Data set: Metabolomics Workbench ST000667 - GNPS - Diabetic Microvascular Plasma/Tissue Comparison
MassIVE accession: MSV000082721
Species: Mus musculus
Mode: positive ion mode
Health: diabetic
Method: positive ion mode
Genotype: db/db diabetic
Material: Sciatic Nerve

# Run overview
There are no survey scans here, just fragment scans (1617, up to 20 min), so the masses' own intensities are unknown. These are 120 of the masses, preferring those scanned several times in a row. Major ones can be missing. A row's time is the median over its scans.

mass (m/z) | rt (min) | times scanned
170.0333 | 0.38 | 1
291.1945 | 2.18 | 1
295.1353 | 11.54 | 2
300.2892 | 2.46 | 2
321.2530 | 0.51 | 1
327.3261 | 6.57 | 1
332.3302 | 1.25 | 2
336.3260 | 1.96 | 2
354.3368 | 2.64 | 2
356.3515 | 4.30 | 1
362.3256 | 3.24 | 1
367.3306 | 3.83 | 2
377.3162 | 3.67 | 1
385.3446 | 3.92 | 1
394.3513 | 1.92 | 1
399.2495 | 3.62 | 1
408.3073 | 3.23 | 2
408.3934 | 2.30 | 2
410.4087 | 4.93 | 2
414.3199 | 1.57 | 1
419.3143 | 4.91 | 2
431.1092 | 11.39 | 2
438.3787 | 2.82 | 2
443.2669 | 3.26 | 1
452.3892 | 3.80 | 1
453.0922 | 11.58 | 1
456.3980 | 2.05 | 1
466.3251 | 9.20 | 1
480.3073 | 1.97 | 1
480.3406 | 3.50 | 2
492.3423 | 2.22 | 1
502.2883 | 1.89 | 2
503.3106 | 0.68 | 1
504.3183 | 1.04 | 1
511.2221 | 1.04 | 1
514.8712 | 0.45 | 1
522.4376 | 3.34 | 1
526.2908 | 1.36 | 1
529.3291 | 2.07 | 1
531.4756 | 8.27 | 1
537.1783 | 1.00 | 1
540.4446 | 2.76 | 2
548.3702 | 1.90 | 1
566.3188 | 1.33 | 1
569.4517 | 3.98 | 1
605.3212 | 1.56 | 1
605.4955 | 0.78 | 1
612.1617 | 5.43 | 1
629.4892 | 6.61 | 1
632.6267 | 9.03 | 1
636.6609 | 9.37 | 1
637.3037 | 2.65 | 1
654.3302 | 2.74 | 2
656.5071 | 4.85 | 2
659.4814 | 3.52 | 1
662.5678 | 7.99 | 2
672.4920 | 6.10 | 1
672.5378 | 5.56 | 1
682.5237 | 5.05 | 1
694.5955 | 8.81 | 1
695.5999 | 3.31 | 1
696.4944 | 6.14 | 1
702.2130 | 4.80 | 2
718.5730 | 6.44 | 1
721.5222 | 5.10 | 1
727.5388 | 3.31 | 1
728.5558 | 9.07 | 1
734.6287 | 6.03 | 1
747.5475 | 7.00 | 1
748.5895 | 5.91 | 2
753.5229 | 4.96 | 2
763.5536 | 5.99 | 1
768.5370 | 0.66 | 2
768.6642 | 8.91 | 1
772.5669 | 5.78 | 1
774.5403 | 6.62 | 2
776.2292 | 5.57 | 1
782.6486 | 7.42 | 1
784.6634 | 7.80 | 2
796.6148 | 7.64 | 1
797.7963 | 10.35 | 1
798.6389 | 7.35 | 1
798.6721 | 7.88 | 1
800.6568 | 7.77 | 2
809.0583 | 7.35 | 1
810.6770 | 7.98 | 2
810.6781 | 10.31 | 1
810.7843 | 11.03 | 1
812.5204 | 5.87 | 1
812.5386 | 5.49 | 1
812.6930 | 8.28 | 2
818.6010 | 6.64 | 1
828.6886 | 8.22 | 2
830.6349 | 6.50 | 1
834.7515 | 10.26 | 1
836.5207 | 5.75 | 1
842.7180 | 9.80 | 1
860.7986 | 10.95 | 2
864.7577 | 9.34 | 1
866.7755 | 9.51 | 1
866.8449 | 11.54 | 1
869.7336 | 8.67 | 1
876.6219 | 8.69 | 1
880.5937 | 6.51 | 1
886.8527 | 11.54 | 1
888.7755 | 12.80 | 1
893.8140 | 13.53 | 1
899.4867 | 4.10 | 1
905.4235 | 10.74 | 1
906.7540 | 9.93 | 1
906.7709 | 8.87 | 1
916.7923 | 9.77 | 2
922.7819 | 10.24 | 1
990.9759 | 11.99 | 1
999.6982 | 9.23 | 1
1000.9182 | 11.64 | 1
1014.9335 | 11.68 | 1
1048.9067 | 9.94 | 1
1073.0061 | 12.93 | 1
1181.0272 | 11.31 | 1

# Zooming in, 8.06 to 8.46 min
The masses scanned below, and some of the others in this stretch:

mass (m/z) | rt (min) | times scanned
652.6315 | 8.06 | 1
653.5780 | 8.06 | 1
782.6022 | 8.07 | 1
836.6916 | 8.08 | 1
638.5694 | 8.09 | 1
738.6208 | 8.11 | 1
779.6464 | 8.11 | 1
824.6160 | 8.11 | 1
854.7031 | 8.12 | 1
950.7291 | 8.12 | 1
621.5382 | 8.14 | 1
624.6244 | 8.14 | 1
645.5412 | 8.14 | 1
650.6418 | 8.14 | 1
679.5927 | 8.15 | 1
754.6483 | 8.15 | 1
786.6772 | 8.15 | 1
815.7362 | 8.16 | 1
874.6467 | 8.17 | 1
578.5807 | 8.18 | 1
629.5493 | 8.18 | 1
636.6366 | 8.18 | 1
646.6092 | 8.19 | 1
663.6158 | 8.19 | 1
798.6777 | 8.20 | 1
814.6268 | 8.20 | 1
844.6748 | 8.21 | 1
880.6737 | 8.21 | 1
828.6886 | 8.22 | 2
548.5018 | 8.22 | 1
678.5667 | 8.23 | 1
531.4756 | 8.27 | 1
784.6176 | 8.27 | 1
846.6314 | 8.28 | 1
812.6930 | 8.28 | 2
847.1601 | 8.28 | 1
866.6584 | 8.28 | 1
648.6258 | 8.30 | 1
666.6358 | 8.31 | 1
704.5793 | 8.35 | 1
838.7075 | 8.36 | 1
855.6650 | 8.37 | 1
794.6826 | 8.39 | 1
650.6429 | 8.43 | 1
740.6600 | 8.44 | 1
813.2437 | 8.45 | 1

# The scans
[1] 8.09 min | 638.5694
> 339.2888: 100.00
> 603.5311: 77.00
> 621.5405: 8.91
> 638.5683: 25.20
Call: Fragment formulas: 603.5311 C39H71O4+, 339.2888 C21H39O3+. The fragments point to diacylglycerol: DG 18:1_18:1, C39H72O5, [M+NH4]+.

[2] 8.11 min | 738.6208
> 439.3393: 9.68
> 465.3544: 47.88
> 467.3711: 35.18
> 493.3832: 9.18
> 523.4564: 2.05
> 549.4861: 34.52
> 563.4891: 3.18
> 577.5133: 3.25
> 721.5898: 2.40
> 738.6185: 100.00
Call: Peaks explained: 549.4861 C35H65O4+, 467.3711 C28H51O5+, 465.3544 C28H49O5+, 439.3393 C26H47O5+. Tentative composition C44H84NO7+.

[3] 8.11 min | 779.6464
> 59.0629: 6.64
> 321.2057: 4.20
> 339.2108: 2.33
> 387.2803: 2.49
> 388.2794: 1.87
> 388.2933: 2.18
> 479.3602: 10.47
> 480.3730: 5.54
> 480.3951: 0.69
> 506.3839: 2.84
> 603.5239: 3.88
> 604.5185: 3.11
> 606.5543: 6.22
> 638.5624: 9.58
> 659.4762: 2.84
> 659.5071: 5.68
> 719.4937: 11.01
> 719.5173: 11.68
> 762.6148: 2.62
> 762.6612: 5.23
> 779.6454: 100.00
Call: Tentative composition C46H87N2O7+. Another ion of the same compound would help confirm this. Estimated probability 0.86.

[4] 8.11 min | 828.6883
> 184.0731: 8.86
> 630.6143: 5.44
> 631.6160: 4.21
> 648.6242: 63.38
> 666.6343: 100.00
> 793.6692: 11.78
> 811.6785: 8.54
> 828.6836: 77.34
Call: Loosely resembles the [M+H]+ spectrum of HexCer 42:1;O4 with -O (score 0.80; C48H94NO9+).

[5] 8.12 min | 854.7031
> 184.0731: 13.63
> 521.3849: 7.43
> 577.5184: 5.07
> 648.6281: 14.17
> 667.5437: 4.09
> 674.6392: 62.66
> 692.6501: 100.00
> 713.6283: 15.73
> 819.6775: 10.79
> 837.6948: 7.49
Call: C50H96NO9+; most likely C50H95NO9 as [M+H]+. No structure assigned. This scan alone may not settle the call. Estimated probability 0.78.

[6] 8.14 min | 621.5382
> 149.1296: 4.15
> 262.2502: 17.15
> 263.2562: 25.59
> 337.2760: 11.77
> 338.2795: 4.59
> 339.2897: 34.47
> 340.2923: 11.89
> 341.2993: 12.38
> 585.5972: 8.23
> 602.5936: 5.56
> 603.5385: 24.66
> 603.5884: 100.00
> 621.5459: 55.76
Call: Appears at about the same time as scan 1, and the two masses fit one molecule, C39H72O5, as [M+NH4]+ there and [M+H]+ here. The ion is then C39H73O5+.

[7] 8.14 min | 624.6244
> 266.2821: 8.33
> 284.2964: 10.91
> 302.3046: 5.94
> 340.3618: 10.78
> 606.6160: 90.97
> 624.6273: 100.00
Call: Cer 40:0;O2, C40H81NO3, [M+H]+ (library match).

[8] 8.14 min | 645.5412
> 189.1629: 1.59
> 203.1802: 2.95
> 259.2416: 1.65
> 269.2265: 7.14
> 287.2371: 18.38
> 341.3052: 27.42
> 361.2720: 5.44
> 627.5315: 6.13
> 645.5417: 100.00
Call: Fragments: 341.3052 C21H41O3+, 287.2371 C20H31O+, 269.2265 C20H29+. Tentative composition C41H73O5+.

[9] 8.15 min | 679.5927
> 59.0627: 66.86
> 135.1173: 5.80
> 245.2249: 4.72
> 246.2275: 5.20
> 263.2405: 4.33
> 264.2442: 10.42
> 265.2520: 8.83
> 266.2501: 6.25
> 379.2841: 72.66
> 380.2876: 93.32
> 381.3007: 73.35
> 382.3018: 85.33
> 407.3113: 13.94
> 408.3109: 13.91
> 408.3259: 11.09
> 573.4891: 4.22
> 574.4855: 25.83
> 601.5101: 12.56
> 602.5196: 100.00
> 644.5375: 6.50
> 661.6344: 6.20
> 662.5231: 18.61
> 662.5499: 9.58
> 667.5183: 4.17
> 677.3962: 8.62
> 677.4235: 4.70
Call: Tentative composition C41H79N2O5+. Another ion of the same compound would help confirm this.

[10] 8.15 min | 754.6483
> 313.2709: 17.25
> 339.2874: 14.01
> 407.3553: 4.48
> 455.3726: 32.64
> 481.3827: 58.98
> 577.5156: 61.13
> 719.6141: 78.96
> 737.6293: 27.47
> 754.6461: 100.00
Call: Precursor loses NH3 to 737.6293, H2O + NH3 to 719.6141.

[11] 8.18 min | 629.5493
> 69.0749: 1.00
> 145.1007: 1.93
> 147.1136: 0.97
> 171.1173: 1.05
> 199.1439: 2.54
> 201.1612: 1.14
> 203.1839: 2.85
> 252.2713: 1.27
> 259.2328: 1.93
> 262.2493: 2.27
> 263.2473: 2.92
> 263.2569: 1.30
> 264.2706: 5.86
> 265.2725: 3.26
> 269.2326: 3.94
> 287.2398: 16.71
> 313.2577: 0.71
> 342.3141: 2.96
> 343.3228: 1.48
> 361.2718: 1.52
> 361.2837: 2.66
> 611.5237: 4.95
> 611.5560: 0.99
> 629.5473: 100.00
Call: Tentative composition C41H73O4+. Another ion of the same compound would help confirm this.

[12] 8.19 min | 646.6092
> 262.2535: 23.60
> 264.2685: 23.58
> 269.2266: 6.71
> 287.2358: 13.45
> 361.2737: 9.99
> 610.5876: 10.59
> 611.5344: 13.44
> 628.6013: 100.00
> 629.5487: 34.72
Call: Elutes with scan 7, and together they fit one molecule, C40H81NO3, as [M+H]+ there and [M+Na]+ here. From this scan alone: C42H80NO3+; most likely C42H79NO3 as [M+H]+. No structure assigned. Estimated probability 0.94. Class: Sphingolipids.

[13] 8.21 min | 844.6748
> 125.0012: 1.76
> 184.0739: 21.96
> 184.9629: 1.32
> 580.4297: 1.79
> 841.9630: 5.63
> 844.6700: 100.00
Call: Fragments are those of a phosphatidylcholine. Mass fits PC 40:1, C48H94NO8P, as [M+H]+. Only the total of carbons and double bonds is known.

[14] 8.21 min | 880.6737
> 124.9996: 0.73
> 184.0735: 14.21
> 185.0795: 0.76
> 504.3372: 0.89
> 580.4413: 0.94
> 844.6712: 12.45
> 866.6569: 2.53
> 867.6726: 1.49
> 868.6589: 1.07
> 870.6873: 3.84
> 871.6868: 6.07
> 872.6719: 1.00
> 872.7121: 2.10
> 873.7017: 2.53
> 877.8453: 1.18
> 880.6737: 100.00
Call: Ion formula C51H95NO8P+; adduct and structure open.

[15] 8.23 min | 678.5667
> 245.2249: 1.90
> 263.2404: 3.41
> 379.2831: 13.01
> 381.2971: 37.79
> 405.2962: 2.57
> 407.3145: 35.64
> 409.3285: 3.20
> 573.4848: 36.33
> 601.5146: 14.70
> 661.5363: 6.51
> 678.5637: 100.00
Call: Peaks explained: 661.5363 C41H73O6+, 573.4848 C37H65O4+, 409.3285 C25H45O4+, 407.3145 C25H43O4+, 379.2831 C23H39O4+, 245.2249 C18H29+. Ion formula C41H76NO6+; adduct and structure open. Estimated probability 0.99.

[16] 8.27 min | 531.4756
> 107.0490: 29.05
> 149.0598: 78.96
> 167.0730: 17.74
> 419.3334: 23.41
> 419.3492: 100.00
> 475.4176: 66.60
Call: Likely Irganox 1076, CCCCCCCCCCCCCCCCCCOC(=O)CCc1cc(C(C)(C)C)c(O)c(C(C)(C)C)c1 or a close isomer (C35H62O3, [M+H]+). Estimated probability 0.76.

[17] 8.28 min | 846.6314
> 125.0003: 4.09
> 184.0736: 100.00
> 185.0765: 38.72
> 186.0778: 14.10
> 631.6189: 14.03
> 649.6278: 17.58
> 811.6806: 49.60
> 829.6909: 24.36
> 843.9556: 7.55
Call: Level 3: PC O-42:7 | C50H88NO7P | [M+H]+.

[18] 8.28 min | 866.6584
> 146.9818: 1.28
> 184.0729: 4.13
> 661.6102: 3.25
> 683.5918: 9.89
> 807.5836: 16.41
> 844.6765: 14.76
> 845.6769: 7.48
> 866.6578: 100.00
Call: Elutes with scan 13, and together they fit one molecule, C48H94NO8P, as [M+H]+ there and [M+Na]+ here. Fragments: 807.5836 C45H85NaO8P+, 146.9818 C2H5NaO4P+. Probably PC 40:1, C48H94NO8P, as [M+Na]+. Estimated probability 0.72.

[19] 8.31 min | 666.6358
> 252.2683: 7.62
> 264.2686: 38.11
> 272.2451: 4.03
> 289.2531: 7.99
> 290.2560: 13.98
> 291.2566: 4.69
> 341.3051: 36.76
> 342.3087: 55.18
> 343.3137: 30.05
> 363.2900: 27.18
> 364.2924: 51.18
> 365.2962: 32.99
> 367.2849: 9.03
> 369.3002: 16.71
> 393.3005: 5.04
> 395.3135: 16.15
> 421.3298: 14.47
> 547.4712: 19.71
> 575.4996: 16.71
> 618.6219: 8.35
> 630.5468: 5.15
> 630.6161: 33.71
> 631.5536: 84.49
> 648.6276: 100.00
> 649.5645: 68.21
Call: Ion formula C42H84NO4+; adduct and structure open. This scan alone may not settle the call.

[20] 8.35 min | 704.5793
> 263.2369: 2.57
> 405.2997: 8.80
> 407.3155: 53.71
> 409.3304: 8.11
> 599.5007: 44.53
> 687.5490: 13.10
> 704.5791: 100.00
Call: Assigned product ions: 599.5007 C39H67O4+, 407.3155 C25H43O4+, 405.2997 C25H41O4+. Ion formula C43H78NO6+; adduct and structure open. Estimated probability 0.99. Class: Glycerolipids.

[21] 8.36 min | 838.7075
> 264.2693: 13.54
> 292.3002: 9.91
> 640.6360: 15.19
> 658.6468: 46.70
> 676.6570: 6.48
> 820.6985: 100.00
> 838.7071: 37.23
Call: Fragments: 820.6985 C50H94NO7+, 658.6468 C44H84NO2+, 640.6360 C44H82NO+, 264.2693 C18H34N+. C50H96NO8+; most likely C50H95NO8 as [M+H]+. No structure assigned. Estimated probability 0.99.

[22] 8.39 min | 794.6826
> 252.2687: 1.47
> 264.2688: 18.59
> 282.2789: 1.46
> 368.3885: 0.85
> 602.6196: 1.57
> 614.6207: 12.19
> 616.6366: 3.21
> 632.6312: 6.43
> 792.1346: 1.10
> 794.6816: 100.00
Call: Fragments: 632.6312 C42H82NO2+, 616.6366 C42H82NO+, 614.6207 C42H80NO+, 264.2688 C18H34N+. C48H92NO7+; most likely C48H93NO8 as [M+H-H2O]+. No structure assigned. Estimated probability 0.99. Class: Sphingolipids.

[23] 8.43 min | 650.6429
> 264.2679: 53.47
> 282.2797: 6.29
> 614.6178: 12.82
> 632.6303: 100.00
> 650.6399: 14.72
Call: Peaks explained: 632.6303 C42H82NO2+, 282.2797 C18H36NO+, 264.2679 C18H34N+. ceramide; Cer 18:1;O2/24:0; C42H83NO3; [M+H]+.

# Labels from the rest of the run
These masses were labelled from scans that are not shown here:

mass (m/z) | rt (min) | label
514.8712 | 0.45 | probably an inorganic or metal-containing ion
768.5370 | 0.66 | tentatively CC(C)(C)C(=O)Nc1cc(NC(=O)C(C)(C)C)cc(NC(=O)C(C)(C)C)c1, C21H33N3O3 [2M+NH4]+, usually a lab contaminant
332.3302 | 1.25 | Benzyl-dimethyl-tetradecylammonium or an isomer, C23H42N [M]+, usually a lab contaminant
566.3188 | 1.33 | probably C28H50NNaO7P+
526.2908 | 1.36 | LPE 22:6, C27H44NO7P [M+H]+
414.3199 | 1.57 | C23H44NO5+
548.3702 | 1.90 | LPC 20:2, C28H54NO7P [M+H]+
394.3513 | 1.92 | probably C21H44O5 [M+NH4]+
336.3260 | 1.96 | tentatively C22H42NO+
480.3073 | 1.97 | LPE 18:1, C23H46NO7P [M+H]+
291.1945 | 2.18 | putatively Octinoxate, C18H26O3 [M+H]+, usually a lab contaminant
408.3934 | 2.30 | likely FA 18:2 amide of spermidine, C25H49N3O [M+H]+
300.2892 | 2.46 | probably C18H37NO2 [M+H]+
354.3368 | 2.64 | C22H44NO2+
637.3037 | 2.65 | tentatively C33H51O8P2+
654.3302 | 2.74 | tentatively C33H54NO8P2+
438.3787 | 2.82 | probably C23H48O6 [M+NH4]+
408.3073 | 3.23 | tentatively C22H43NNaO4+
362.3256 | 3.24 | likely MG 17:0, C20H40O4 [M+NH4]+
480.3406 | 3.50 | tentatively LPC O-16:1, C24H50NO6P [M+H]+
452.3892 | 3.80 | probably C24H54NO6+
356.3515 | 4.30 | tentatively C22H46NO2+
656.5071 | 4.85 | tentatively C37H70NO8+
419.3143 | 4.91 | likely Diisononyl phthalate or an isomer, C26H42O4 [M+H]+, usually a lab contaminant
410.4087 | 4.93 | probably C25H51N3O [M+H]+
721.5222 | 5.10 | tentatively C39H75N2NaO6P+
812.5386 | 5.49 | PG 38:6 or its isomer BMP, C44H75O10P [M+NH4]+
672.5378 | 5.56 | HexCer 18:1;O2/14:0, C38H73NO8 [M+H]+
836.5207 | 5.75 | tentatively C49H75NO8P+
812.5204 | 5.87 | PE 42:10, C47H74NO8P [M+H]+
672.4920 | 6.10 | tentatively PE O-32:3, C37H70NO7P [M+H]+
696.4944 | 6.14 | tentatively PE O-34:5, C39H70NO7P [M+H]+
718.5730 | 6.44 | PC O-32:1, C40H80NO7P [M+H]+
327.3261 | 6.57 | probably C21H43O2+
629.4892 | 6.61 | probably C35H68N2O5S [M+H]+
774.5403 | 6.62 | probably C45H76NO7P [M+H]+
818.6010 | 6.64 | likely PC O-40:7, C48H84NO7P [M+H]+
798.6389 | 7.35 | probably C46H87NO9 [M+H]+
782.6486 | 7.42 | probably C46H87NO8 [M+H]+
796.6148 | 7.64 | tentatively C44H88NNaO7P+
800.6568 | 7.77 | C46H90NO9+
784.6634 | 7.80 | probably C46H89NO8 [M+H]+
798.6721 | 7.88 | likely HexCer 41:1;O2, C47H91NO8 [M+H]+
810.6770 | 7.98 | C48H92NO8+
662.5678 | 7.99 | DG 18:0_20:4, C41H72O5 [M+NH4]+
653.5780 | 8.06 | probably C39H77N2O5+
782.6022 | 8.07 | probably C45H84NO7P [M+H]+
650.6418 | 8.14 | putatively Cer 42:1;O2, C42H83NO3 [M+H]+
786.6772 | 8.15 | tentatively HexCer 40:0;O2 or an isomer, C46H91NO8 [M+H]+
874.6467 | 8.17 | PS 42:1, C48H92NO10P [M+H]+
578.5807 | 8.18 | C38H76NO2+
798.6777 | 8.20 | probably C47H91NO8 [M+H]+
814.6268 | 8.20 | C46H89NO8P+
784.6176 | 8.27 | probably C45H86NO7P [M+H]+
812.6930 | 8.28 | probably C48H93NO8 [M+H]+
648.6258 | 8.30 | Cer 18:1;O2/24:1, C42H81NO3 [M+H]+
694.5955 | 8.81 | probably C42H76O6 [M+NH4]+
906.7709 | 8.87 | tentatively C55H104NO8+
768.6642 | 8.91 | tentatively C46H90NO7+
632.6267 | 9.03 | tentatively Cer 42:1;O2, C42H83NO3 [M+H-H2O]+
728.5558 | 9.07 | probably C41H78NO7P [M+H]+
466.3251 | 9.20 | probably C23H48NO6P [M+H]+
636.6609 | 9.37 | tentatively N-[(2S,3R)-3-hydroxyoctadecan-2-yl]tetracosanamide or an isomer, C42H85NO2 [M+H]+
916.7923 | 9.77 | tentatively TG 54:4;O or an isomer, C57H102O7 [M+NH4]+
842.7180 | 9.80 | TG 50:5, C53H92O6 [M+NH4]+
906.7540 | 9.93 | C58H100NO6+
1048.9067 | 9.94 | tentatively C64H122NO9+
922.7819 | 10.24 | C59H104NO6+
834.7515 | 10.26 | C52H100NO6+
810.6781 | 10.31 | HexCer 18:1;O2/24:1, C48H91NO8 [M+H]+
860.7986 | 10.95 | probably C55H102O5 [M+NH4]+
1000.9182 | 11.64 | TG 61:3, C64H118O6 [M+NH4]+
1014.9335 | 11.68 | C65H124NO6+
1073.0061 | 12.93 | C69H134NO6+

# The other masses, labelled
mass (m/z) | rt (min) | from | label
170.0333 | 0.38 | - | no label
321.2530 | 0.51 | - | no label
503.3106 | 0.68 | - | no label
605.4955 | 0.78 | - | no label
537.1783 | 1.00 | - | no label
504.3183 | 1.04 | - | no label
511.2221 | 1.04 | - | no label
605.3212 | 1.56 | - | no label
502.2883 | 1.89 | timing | probably [M+Na]+ of the molecule that gives 480.3073 (LPE 18:1)
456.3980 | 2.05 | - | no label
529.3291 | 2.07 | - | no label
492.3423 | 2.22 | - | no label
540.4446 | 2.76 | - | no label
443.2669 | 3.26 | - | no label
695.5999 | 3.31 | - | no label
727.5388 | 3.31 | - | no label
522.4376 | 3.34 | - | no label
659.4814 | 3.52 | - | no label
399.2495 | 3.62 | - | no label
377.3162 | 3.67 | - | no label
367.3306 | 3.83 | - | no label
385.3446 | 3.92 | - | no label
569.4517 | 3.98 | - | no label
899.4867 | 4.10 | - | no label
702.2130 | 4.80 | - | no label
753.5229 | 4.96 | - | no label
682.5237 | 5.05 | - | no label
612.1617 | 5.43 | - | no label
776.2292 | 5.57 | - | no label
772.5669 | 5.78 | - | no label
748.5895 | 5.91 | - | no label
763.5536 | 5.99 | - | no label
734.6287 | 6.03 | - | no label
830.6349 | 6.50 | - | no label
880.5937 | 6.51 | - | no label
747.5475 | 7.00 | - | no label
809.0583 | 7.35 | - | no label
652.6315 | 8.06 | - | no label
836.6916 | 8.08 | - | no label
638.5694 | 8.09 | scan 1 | DG 18:1_18:1, C39H72O5 [M+NH4]+
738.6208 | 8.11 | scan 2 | tentatively C44H84NO7+
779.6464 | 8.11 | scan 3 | tentatively C46H87N2O7+
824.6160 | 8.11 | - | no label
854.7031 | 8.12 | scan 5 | probably C50H95NO9 [M+H]+
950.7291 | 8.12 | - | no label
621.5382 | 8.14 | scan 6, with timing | probably [M+H]+ of the molecule that gives 638.5694 (DG 18:1_18:1)
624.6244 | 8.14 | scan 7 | putatively Cer 40:0;O2, C40H81NO3 [M+H]+
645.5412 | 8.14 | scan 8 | tentatively C41H73O5+
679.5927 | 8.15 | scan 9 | tentatively C41H79N2O5+
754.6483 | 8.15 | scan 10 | no label
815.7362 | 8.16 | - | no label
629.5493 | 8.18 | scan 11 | tentatively C41H73O4+
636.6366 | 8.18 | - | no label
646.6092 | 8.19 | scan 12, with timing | probably C42H79NO3 [M+H]+, though it may just be [M+Na]+ of the molecule that gives 624.6244 (putatively Cer 40:0;O2)
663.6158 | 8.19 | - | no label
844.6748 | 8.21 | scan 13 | PC 40:1, C48H94NO8P [M+H]+
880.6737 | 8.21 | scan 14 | probably C51H95NO8P+
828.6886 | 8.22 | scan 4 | no label
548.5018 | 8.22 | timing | probably [M+NH4]+ of the molecule that gives 531.4756 (likely Irganox 1076 or an isomer), usually a lab contaminant
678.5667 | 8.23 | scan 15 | C41H76NO6+
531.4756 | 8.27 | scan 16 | likely Irganox 1076 or an isomer, C35H62O3 [M+H]+, usually a lab contaminant
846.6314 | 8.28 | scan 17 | PC O-42:7, C50H88NO7P [M+H]+
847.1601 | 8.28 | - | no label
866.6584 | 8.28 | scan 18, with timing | probably [M+Na]+ of the molecule that gives 844.6748 (PC 40:1)
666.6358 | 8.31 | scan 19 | probably C42H84NO4+
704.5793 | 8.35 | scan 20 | C43H78NO6+
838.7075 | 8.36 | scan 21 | probably C50H95NO8 [M+H]+
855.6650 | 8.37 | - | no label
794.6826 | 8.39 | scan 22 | probably C48H93NO8 [M+H-H2O]+
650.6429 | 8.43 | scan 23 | Cer 18:1;O2/24:0, C42H83NO3 [M+H]+
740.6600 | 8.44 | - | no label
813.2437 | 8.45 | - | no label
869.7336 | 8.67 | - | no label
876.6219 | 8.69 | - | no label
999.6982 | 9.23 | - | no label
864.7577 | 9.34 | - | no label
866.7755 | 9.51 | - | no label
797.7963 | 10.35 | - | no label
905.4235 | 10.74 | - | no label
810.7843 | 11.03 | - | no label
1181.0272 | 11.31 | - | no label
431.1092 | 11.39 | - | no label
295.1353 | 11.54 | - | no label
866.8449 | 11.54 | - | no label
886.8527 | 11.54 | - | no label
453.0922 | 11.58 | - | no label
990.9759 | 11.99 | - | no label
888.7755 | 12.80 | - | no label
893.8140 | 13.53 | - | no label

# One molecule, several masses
- At 1.97 min, 2 masses probably come from one molecule, LPE 18:1 (C23H46NO7P): 480.3073 [M+H]+ and 502.2883 [M+Na]+.
- At 8.09 min, 2 masses probably come from one molecule, DG 18:1_18:1 (C39H72O5): 638.5694 [M+NH4]+ and 621.5382 [M+H]+.
- At 8.21 min, 2 masses probably come from one molecule, PC 40:1 (C48H94NO8P): 844.6748 [M+H]+ and 866.6584 [M+Na]+.
- At 8.27 min, 2 masses probably come from one molecule, likely Irganox 1076 or an isomer (C35H62O3), usually a lab contaminant: 531.4756 [M+H]+ and 548.5018 [M+NH4]+.